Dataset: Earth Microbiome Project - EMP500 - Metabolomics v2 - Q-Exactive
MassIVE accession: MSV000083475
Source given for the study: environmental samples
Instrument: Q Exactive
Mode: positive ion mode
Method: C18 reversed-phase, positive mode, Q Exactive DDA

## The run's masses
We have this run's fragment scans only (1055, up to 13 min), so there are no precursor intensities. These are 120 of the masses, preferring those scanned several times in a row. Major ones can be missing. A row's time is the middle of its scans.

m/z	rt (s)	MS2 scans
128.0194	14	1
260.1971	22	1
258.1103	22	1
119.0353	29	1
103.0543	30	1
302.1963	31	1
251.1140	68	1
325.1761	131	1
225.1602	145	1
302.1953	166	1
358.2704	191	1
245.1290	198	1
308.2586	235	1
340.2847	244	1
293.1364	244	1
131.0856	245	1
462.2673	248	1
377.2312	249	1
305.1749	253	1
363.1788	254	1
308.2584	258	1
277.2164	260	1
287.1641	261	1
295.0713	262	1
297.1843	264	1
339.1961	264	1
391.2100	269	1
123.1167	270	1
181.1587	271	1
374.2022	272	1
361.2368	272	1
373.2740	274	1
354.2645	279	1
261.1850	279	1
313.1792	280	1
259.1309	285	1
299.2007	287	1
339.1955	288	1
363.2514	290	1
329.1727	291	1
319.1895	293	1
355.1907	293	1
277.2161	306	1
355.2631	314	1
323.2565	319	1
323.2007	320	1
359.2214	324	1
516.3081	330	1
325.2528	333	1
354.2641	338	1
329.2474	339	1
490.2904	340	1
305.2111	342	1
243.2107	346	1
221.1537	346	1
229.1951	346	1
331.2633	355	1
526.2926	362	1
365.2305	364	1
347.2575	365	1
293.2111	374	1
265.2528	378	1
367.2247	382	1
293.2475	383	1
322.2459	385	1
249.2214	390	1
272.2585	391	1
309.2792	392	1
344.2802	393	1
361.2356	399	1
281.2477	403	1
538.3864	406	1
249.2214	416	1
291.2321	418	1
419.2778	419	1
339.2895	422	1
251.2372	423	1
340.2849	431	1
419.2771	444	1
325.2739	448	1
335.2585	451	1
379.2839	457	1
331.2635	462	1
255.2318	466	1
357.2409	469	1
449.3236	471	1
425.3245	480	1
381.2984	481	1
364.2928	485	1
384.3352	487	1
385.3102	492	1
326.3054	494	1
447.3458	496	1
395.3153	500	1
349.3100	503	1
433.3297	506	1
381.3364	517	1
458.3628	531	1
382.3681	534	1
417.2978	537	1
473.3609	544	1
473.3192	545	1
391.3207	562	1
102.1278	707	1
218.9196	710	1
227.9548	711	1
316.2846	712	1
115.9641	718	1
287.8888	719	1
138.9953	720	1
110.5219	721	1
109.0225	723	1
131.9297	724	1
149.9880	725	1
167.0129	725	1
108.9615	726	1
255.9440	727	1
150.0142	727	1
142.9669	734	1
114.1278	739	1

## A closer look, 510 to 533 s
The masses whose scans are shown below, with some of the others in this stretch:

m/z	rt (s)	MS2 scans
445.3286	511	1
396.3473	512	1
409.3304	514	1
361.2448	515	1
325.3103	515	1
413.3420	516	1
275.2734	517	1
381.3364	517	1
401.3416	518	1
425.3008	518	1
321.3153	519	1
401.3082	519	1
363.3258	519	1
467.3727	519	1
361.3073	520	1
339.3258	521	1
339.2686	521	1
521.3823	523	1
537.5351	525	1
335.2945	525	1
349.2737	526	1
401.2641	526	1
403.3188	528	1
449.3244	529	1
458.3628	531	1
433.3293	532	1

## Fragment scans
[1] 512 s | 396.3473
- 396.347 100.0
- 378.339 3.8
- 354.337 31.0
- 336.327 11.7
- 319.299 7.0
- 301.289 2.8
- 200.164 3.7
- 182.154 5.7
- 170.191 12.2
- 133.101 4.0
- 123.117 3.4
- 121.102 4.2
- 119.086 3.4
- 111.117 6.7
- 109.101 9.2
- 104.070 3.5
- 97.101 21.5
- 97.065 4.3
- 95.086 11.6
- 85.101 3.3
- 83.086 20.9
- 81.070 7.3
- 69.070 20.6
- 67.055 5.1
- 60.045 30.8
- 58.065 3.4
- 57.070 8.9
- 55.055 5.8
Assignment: Composition C24H46NO3+; not identified further. Estimated probability 0.99.
Assigned peaks: 55.055 C4H7+; 57.070 C4H9+; 58.065 C3H8N+; 60.045 C2H6NO+; 67.055 C5H7+; 69.070 C5H9+; 81.070 C6H9+; 83.086 C6H11+; 85.101 C6H13+; 95.086 C7H11+; 97.065 C6H9O+; 97.101 C7H13+; 104.070 C4H10NO2+; 109.101 C8H13+; 111.117 C8H15+; 119.086 C9H11+; 123.117 C9H15+; 170.191 C11H24N+; 182.154 C11H20NO+; 200.164 C11H22NO2+; 301.289 C22H37+; 319.299 C22H39O+ loss of C2H7NO2; 354.337 C22H44NO2+ loss of C2H2O; 396.347 C24H46NO3+ precursor

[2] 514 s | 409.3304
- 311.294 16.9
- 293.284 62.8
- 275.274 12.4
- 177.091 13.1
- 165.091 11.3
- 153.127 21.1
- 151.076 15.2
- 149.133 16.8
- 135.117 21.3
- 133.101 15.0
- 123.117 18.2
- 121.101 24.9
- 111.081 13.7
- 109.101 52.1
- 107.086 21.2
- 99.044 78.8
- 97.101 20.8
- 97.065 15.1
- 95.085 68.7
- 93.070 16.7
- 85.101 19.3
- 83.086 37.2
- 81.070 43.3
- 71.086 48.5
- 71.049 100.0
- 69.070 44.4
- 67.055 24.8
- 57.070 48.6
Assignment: Composition C25H45O4+; not identified further. Estimated probability 0.98.
Assigned peaks: 57.070 C4H9+; 67.055 C5H7+; 69.070 C5H9+; 71.049 C4H7O+; 71.086 C5H11+; 81.070 C6H9+; 83.086 C6H11+; 85.101 C6H13+; 93.070 C7H9+; 95.085 C7H11+; 97.065 C6H9O+; 97.101 C7H13+; 99.044 C5H7O2+; 107.086 C8H11+; 109.101 C8H13+; 111.081 C7H11O+; 123.117 C9H15+; 149.133 C11H17+; 151.076 C9H11O2+; 153.127 C10H17O+; 165.091 C10H13O2+; 177.091 C11H13O2+; 275.274 C20H35+; 293.284 C20H37O+; 311.294 C20H39O2+ loss of C5H6O2

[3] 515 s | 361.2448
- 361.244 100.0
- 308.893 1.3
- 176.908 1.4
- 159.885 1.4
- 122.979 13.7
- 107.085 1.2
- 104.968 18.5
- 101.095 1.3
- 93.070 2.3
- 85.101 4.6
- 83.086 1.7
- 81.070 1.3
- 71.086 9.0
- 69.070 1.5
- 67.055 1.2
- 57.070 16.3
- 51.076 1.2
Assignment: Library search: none. No formula scored well. Fragments with one fitting formula: 107.085 C8H11+, 93.070 C7H9+, 85.101 C6H13+, 83.086 C6H11+, 81.070 C6H9+, 71.086 C5H11+, 69.070 C5H9+, 67.055 C5H7+.

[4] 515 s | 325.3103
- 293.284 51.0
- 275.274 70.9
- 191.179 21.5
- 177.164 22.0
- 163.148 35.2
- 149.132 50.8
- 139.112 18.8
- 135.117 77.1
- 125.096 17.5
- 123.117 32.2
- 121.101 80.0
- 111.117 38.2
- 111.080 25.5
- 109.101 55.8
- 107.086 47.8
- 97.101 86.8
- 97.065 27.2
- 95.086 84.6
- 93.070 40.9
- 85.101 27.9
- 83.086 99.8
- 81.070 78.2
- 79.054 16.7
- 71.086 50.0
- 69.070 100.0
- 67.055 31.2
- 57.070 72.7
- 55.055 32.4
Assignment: Composition C21H41O2+; not identified further. Estimated probability 1.00. Class: Fatty Acyls.
Assigned peaks: 55.055 C4H7+; 57.070 C4H9+; 67.055 C5H7+; 69.070 C5H9+; 71.086 C5H11+; 79.054 C6H7+; 81.070 C6H9+; 83.086 C6H11+; 85.101 C6H13+; 93.070 C7H9+; 95.086 C7H11+; 97.065 C6H9O+; 97.101 C7H13+; 107.086 C8H11+; 109.101 C8H13+; 111.080 C7H11O+; 111.117 C8H15+; 123.117 C9H15+; 125.096 C8H13O+; 139.112 C9H15O+; 149.132 C11H17+; 163.148 C12H19+; 177.164 C13H21+; 275.274 C20H35+; 293.284 C20H37O+ loss of CH4O

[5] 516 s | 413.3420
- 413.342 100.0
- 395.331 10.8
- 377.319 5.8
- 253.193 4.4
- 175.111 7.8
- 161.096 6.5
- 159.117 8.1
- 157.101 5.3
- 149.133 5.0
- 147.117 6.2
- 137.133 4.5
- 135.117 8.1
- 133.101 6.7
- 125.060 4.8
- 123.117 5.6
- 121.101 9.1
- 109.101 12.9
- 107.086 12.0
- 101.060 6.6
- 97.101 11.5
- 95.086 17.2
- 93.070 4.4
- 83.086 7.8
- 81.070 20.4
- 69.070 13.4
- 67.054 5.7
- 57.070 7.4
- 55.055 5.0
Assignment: Level 3: related to the [M+H]+ ion of Ergosterol peroxide, CC(C)C(C)C=CC(C)C1CCC2C1(C)CCC1C23C=CC2(CC(O)CCC12C)OO3, with -O (-15.9949 Da). (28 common, 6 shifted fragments) Formula C28H44O2, [M+H]+. Probably one oxygen fewer (a deoxy form); the site is not known. Treat the relationship as a lead only.
Assigned peaks: 55.055 C4H7+; 57.070 C4H9+; 67.054 C5H7+; 69.070 C5H9+; 81.070 C6H9+; 83.086 C6H11+; 93.070 C7H9+; 95.086 C7H11+; 97.101 C7H13+; 107.086 C8H11+; 109.101 C8H13+; 123.117 C9H15+; 137.133 C10H17+; 149.133 C11H17+; 157.101 C12H13+; 159.117 C12H15+; 161.096 C11H13O+; 175.111 C12H15O+; 377.319 C28H41+ loss of 2 H2O; 395.331 C28H43O+ loss of H2O; 413.342 C28H45O2+ precursor

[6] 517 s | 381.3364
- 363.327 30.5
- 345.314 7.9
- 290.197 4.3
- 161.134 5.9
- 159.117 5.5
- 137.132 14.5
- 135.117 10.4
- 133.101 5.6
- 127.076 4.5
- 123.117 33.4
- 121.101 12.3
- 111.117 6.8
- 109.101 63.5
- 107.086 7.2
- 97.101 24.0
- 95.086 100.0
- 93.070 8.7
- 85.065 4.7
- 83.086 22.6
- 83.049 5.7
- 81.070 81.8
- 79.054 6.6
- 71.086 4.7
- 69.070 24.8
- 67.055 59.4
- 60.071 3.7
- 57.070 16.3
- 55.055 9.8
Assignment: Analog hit: FA 22:1 | [M+H]+ | delta +42.0106 | +C2H2O. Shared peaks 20, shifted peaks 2. Likely C24H44O3, observed as [M+H]+. The link is tentative.
Assigned peaks: 55.055 C4H7+; 57.070 C4H9+; 67.055 C5H7+; 69.070 C5H9+; 71.086 C5H11+; 79.054 C6H7+; 81.070 C6H9+; 83.049 C5H7O+; 83.086 C6H11+; 85.065 C5H9O+; 93.070 C7H9+; 95.086 C7H11+; 97.101 C7H13+; 107.086 C8H11+; 109.101 C8H13+; 111.117 C8H15+; 123.117 C9H15+; 127.076 C7H11O2+; 137.132 C10H17+; 345.314 C24H41O+ loss of 2 H2O; 363.327 C24H43O2+ loss of H2O

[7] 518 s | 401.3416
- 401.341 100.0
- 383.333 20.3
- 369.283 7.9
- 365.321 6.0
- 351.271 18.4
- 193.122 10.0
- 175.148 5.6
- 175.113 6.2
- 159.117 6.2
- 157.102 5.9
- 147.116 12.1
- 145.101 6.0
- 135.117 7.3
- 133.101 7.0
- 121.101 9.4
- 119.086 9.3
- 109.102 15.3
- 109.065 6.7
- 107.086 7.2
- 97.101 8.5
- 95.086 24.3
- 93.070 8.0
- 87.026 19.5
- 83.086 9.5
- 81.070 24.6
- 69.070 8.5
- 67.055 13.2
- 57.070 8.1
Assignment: Composition C27H45O2+; not identified further. Estimated probability 1.00. Class: Steroids and steroid derivatives.
Assigned peaks: 57.070 C4H9+; 67.055 C5H7+; 69.070 C5H9+; 81.070 C6H9+; 83.086 C6H11+; 93.070 C7H9+; 95.086 C7H11+; 97.101 C7H13+; 107.086 C8H11+; 109.065 C7H9O+; 109.102 C8H13+; 119.086 C9H11+; 157.102 C12H13+; 159.117 C12H15+; 175.113 C12H15O+; 175.148 C13H19+; 193.122 C12H17O2+; 365.321 C27H41+ loss of 2 H2O; 401.341 C27H45O2+ precursor
Chance of each structure for C27H44O2 [M+H]+: alfacalcidol, C=C1C(=CC=C2CCCC3(C)C2CCC3C(C)CCCC(C)C)CC(O)CC1O (0.20); 5alpha-Cholestane-3,6-dione, CC(C)CCCC(C)C1CCC2C3CC(=O)C4CC(=O)CCC4(C)C3CCC12C (0.08); CC(C)CCCC(C)C1CCC2C3C(C=O)=C4CC(O)CCC4(C)C3CCC12C (0.08); CC(C)CCCC(C)C1CCC2C3=C(C(=O)CC21C)C1(C)CCC(O)CC1CC3 (0.08); none of these (0.56)

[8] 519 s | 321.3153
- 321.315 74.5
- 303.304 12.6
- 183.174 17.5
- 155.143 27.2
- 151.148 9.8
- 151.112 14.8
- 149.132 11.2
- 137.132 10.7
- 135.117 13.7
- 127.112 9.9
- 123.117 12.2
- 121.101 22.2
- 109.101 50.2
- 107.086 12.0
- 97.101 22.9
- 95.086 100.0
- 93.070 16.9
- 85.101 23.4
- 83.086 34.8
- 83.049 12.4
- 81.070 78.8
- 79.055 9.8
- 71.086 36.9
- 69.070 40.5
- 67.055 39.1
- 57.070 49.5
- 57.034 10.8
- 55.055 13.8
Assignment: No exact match. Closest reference: FA 16:1 ([M+H-H2O]+ 237.2213), shifted by +84.0939 (+C6H12). 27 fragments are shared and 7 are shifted. That gives C22H41O+. Suggests C6H12 more (longer chain). Treat the relationship as a lead only.
Assigned peaks: 55.055 C4H7+; 57.034 C3H5O+; 57.070 C4H9+; 67.055 C5H7+; 69.070 C5H9+; 71.086 C5H11+; 79.055 C6H7+; 81.070 C6H9+; 83.049 C5H7O+; 83.086 C6H11+; 85.101 C6H13+; 93.070 C7H9+; 95.086 C7H11+; 97.101 C7H13+; 107.086 C8H11+; 109.101 C8H13+; 123.117 C9H15+; 127.112 C8H15O+; 137.132 C10H17+; 149.132 C11H17+; 151.148 C11H19+; 155.143 C10H19O+; 183.174 C12H23O+; 321.315 C22H41O+ precursor

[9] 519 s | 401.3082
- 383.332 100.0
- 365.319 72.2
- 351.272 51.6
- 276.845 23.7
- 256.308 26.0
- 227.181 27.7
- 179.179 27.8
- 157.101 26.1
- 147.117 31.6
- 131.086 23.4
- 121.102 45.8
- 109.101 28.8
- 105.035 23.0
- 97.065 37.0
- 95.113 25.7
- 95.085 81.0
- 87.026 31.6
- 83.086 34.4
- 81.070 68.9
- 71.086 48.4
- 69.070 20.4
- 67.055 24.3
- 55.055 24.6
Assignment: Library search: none. No formula scored well. Fragments with one fitting formula: 157.101 C12H13+, 109.101 C8H13+, 97.065 C6H9O+, 95.085 C7H11+, 83.086 C6H11+, 81.070 C6H9+, 71.086 C5H11+, 69.070 C5H9+, 67.055 C5H7+, 55.055 C4H7+.

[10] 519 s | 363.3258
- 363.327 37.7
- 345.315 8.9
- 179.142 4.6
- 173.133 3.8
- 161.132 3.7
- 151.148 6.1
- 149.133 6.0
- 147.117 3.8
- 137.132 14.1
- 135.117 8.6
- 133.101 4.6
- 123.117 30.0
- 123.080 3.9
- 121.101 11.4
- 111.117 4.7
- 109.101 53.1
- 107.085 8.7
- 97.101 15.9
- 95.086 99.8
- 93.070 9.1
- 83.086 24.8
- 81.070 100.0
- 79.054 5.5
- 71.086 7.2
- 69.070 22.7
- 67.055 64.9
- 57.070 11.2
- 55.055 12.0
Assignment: Appears at about the same time as scan 6, and together they fit one molecule, C24H44O3, as [M+H]+ there and [M+H-H2O]+ here. That would make the ion C24H43O2+.
Assigned peaks: 55.055 C4H7+; 57.070 C4H9+; 67.055 C5H7+; 69.070 C5H9+; 71.086 C5H11+; 79.054 C6H7+; 81.070 C6H9+; 83.086 C6H11+; 93.070 C7H9+; 95.086 C7H11+; 97.101 C7H13+; 107.085 C8H11+; 109.101 C8H13+; 111.117 C8H15+; 123.117 C9H15+; 137.132 C10H17+; 149.133 C11H17+; 151.148 C11H19+; 179.142 C12H19O+; 345.315 C24H41O+ loss of H2O; 363.327 C24H43O2+ precursor

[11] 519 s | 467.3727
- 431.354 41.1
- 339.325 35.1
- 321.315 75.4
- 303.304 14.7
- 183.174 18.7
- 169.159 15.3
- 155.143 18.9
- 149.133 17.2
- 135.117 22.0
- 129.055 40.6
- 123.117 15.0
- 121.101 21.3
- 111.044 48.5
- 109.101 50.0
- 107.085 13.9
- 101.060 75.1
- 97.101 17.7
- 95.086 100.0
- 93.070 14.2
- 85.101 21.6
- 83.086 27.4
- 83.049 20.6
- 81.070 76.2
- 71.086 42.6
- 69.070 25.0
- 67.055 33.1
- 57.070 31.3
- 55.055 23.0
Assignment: Tentative composition C28H51O5+. Estimated probability 0.54.
Assigned peaks: 55.055 C4H7+; 57.070 C4H9+; 67.055 C5H7+; 69.070 C5H9+; 71.086 C5H11+; 81.070 C6H9+; 83.049 C5H7O+; 83.086 C6H11+; 85.101 C6H13+; 93.070 C7H9+; 95.086 C7H11+; 97.101 C7H13+; 101.060 C5H9O2+; 107.085 C8H11+; 109.101 C8H13+; 111.044 C6H7O2+; 123.117 C9H15+; 129.055 C6H9O3+; 149.133 C11H17+; 155.143 C10H19O+; 169.159 C11H21O+; 183.174 C12H23O+; 321.315 C22H41O+; 339.325 C22H43O2+

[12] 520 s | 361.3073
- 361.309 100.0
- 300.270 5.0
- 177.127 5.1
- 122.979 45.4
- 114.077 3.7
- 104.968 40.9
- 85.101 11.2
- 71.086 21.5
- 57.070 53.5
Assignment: Composition C22H42NaO2+; not identified further. This ion alone may not settle the call.

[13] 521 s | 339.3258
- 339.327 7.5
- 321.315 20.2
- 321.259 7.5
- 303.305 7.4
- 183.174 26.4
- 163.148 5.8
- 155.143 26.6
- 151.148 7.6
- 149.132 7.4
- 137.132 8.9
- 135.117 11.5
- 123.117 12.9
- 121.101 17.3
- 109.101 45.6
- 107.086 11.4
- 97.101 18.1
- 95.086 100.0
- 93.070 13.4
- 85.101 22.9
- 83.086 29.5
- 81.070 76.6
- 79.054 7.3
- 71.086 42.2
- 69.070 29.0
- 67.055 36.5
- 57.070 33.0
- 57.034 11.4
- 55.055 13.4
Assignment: Composition C22H43O2+; not identified further. Estimated probability 1.00. Class: Fatty Acyls.
Assigned peaks: 55.055 C4H7+; 57.034 C3H5O+; 57.070 C4H9+; 67.055 C5H7+; 69.070 C5H9+; 71.086 C5H11+; 79.054 C6H7+; 81.070 C6H9+; 83.086 C6H11+; 85.101 C6H13+; 93.070 C7H9+; 95.086 C7H11+; 97.101 C7H13+; 107.086 C8H11+; 109.101 C8H13+; 123.117 C9H15+; 137.132 C10H17+; 149.132 C11H17+; 151.148 C11H19+; 155.143 C10H19O+; 163.148 C12H19+; 183.174 C12H23O+; 303.305 C22H39+ loss of 2 H2O; 321.315 C22H41O+ loss of H2O; 339.327 C22H43O2+ precursor

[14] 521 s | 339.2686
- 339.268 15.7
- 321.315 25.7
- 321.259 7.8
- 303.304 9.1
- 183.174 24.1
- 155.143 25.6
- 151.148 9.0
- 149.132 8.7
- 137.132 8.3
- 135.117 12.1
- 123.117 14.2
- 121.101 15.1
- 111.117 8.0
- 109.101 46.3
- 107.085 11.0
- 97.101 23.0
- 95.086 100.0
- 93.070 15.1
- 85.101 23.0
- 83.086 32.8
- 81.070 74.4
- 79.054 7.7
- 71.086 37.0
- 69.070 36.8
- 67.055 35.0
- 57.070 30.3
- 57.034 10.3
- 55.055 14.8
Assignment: Tentative composition C24H35O+. Estimated probability 0.53.
Assigned peaks: 55.055 C4H7+; 57.034 C3H5O+; 57.070 C4H9+; 67.055 C5H7+; 69.070 C5H9+; 71.086 C5H11+; 79.054 C6H7+; 81.070 C6H9+; 83.086 C6H11+; 85.101 C6H13+; 93.070 C7H9+; 95.086 C7H11+; 97.101 C7H13+; 107.085 C8H11+; 109.101 C8H13+; 111.117 C8H15+; 123.117 C9H15+; 137.132 C10H17+; 149.132 C11H17+; 151.148 C11H19+; 155.143 C10H19O+; 183.174 C12H23O+; 321.259 C24H33+ loss of H2O; 339.268 C24H35O+ precursor

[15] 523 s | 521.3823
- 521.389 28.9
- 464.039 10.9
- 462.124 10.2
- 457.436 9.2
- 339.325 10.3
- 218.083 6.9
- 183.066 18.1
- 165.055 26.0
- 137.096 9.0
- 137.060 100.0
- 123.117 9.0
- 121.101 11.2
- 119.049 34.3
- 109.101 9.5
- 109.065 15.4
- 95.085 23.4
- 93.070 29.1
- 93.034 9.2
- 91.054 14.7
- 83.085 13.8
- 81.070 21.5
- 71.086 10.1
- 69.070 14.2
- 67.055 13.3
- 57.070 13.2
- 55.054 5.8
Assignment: Tentative composition C31H53O6+. This scan alone may not settle the call. Estimated probability 0.73.
Assigned peaks: 55.054 C4H7+; 57.070 C4H9+; 67.055 C5H7+; 69.070 C5H9+; 71.086 C5H11+; 81.070 C6H9+; 83.085 C6H11+; 91.054 C7H7+; 93.034 C6H5O+; 93.070 C7H9+; 95.085 C7H11+; 109.065 C7H9O+; 109.101 C8H13+; 119.049 C8H7O+; 123.117 C9H15+; 137.060 C8H9O2+; 137.096 C9H13O+; 165.055 C9H9O3+; 183.066 C9H11O4+; 521.389 C31H53O6+ precursor

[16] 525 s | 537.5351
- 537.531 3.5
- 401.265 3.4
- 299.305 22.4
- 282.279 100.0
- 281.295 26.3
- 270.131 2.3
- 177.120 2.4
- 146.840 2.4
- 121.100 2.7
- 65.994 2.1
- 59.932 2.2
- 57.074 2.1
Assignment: [M+H]+ of C34H68N2O2; probably N-[2-(hexadecanoylamino)ethyl]hexadecanamide, CCCCCCCCCCCCCCCC(=O)NCCNC(=O)CCCCCCCCCCCCCCC or a near isomer. Estimated probability 0.72. Class: Fatty Acyls.
Assigned peaks: 281.295 C18H37N2+; 282.279 C18H36NO+; 299.305 C18H39N2O+; 537.531 C34H69N2O2+ precursor

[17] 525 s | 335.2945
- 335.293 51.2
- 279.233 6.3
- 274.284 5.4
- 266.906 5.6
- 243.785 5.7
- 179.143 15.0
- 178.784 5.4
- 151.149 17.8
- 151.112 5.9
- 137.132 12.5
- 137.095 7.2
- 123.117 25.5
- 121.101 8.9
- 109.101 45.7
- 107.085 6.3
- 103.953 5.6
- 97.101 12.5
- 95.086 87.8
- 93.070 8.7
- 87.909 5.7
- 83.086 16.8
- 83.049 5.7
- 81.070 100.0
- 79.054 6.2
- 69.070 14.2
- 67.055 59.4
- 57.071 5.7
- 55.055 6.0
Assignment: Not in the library, but it fragments like FA 20:3 offset by +28.0313 = +C2H4. (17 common, 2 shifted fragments) Likely C22H38O2, observed as [M+H]+. Reads as C2H4 more (chain two carbons longer, or two methyls). Treat the relationship as a lead only.
Assigned peaks: 55.055 C4H7+; 57.071 C4H9+; 67.055 C5H7+; 69.070 C5H9+; 79.054 C6H7+; 81.070 C6H9+; 83.086 C6H11+; 93.070 C7H9+; 95.086 C7H11+; 97.101 C7H13+; 107.085 C8H11+; 109.101 C8H13+; 123.117 C9H15+; 137.095 C9H13O+; 137.132 C10H17+; 151.112 C10H15O+; 151.149 C11H19+; 179.143 C12H19O+; 279.233 C18H31O2+ loss of C4H8; 335.293 C22H39O2+ precursor

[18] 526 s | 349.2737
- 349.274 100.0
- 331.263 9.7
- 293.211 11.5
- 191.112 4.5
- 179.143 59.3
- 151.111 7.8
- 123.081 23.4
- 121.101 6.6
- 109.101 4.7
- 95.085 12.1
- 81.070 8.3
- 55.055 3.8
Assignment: Composition C22H37O3+; not identified further. Estimated probability 0.99.
Assigned peaks: 55.055 C4H7+; 81.070 C6H9+; 95.085 C7H11+; 109.101 C8H13+; 123.081 C8H11O+; 151.111 C10H15O+; 179.143 C12H19O+; 293.211 C18H29O3+ loss of C4H8; 331.263 C22H35O2+ loss of H2O; 349.274 C22H37O3+ precursor

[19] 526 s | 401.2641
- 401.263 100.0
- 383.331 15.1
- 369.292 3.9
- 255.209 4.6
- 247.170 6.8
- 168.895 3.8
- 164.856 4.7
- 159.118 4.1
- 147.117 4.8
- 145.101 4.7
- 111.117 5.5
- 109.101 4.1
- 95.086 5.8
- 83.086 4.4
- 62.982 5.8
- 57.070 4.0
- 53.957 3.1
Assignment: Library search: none. No formula scored well. Fragments with one fitting formula: 111.117 C8H15+, 109.101 C8H13+, 95.086 C7H11+, 83.086 C6H11+.

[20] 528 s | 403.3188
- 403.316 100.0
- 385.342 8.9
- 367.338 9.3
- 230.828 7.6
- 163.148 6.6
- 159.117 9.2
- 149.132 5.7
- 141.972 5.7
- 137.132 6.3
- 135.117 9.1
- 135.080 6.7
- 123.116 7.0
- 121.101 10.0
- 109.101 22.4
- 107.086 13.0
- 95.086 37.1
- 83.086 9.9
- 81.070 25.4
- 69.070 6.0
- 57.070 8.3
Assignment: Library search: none. Formula candidates: C24H44NaO3+, score 0.08. Fragments with one fitting formula: 163.148 C12H19+, 159.117 C12H15+, 137.132 C10H17+, 123.116 C9H15+, 109.101 C8H13+, 107.086 C8H11+, 95.086 C7H11+, 83.086 C6H11+, 81.070 C6H9+, 69.070 C5H9+.

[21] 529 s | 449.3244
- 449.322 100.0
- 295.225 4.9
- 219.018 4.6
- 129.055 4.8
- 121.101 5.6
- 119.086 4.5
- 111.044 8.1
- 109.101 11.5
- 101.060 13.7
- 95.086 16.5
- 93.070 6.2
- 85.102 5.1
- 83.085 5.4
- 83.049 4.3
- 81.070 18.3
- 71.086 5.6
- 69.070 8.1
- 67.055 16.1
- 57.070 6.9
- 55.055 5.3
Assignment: Tentative composition C25H46NaO5+. This ion alone may not settle the call. Estimated probability 0.53.
Assigned peaks: 55.055 C4H7+; 57.070 C4H9+; 67.055 C5H7+; 69.070 C5H9+; 71.086 C5H11+; 81.070 C6H9+; 83.049 C5H7O+; 83.085 C6H11+; 85.102 C6H13+; 93.070 C7H9+; 95.086 C7H11+; 101.060 C5H9O2+; 109.101 C8H13+; 111.044 C6H7O2+; 119.086 C9H11+; 129.055 C6H9O3+; 295.225 C16H32NaO3+; 449.322 C25H46NaO5+ precursor

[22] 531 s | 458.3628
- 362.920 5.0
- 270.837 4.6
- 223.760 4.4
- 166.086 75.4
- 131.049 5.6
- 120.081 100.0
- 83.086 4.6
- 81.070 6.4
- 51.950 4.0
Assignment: Tentative composition C29H48NO3+. This ion alone may not settle the call. Estimated probability 0.68.
Assigned peaks: 81.070 C6H9+; 83.086 C6H11+; 120.081 C8H10N+; 131.049 C9H7O+; 166.086 C9H12NO2+

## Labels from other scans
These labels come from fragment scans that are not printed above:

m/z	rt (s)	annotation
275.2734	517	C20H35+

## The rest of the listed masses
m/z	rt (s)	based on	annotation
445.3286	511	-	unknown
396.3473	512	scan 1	C24H46NO3+
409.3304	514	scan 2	C25H45O4+
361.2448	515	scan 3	unknown
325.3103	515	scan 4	C21H41O2+
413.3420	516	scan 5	probably C28H44O2 [M+H]+
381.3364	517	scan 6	probably C24H44O3 [M+H]+
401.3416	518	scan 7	C27H45O2+
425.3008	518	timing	probably [M+2Na-H]+ of the molecule that gives 381.3364 (C24H44O3)
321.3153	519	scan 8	C22H41O+
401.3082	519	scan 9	unknown
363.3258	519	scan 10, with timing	probably [M+H-H2O]+ of the molecule that gives 381.3364 (C24H44O3)
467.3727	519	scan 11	tentatively C28H51O5+
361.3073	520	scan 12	probably C22H42NaO2+
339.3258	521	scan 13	C22H43O2+
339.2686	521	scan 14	tentatively C24H35O+
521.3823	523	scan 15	tentatively C31H53O6+
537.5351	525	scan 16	likely N-[2-(hexadecanoylamino)ethyl]hexadecanamide or an isomer, C34H68N2O2 [M+H]+, usually a lab contaminant
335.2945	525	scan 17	probably C22H38O2 [M+H]+
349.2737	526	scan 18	C22H37O3+
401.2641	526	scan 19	unknown
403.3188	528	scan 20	unknown
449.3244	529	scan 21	tentatively C25H46NaO5+
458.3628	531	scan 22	tentatively C29H48NO3+
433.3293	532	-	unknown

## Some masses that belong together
- At 517 s, 3 masses probably come from one molecule, C24H44O3: 381.3364 [M+H]+, 363.3258 [M+H-H2O]+ and 425.3008 [M+2Na-H]+.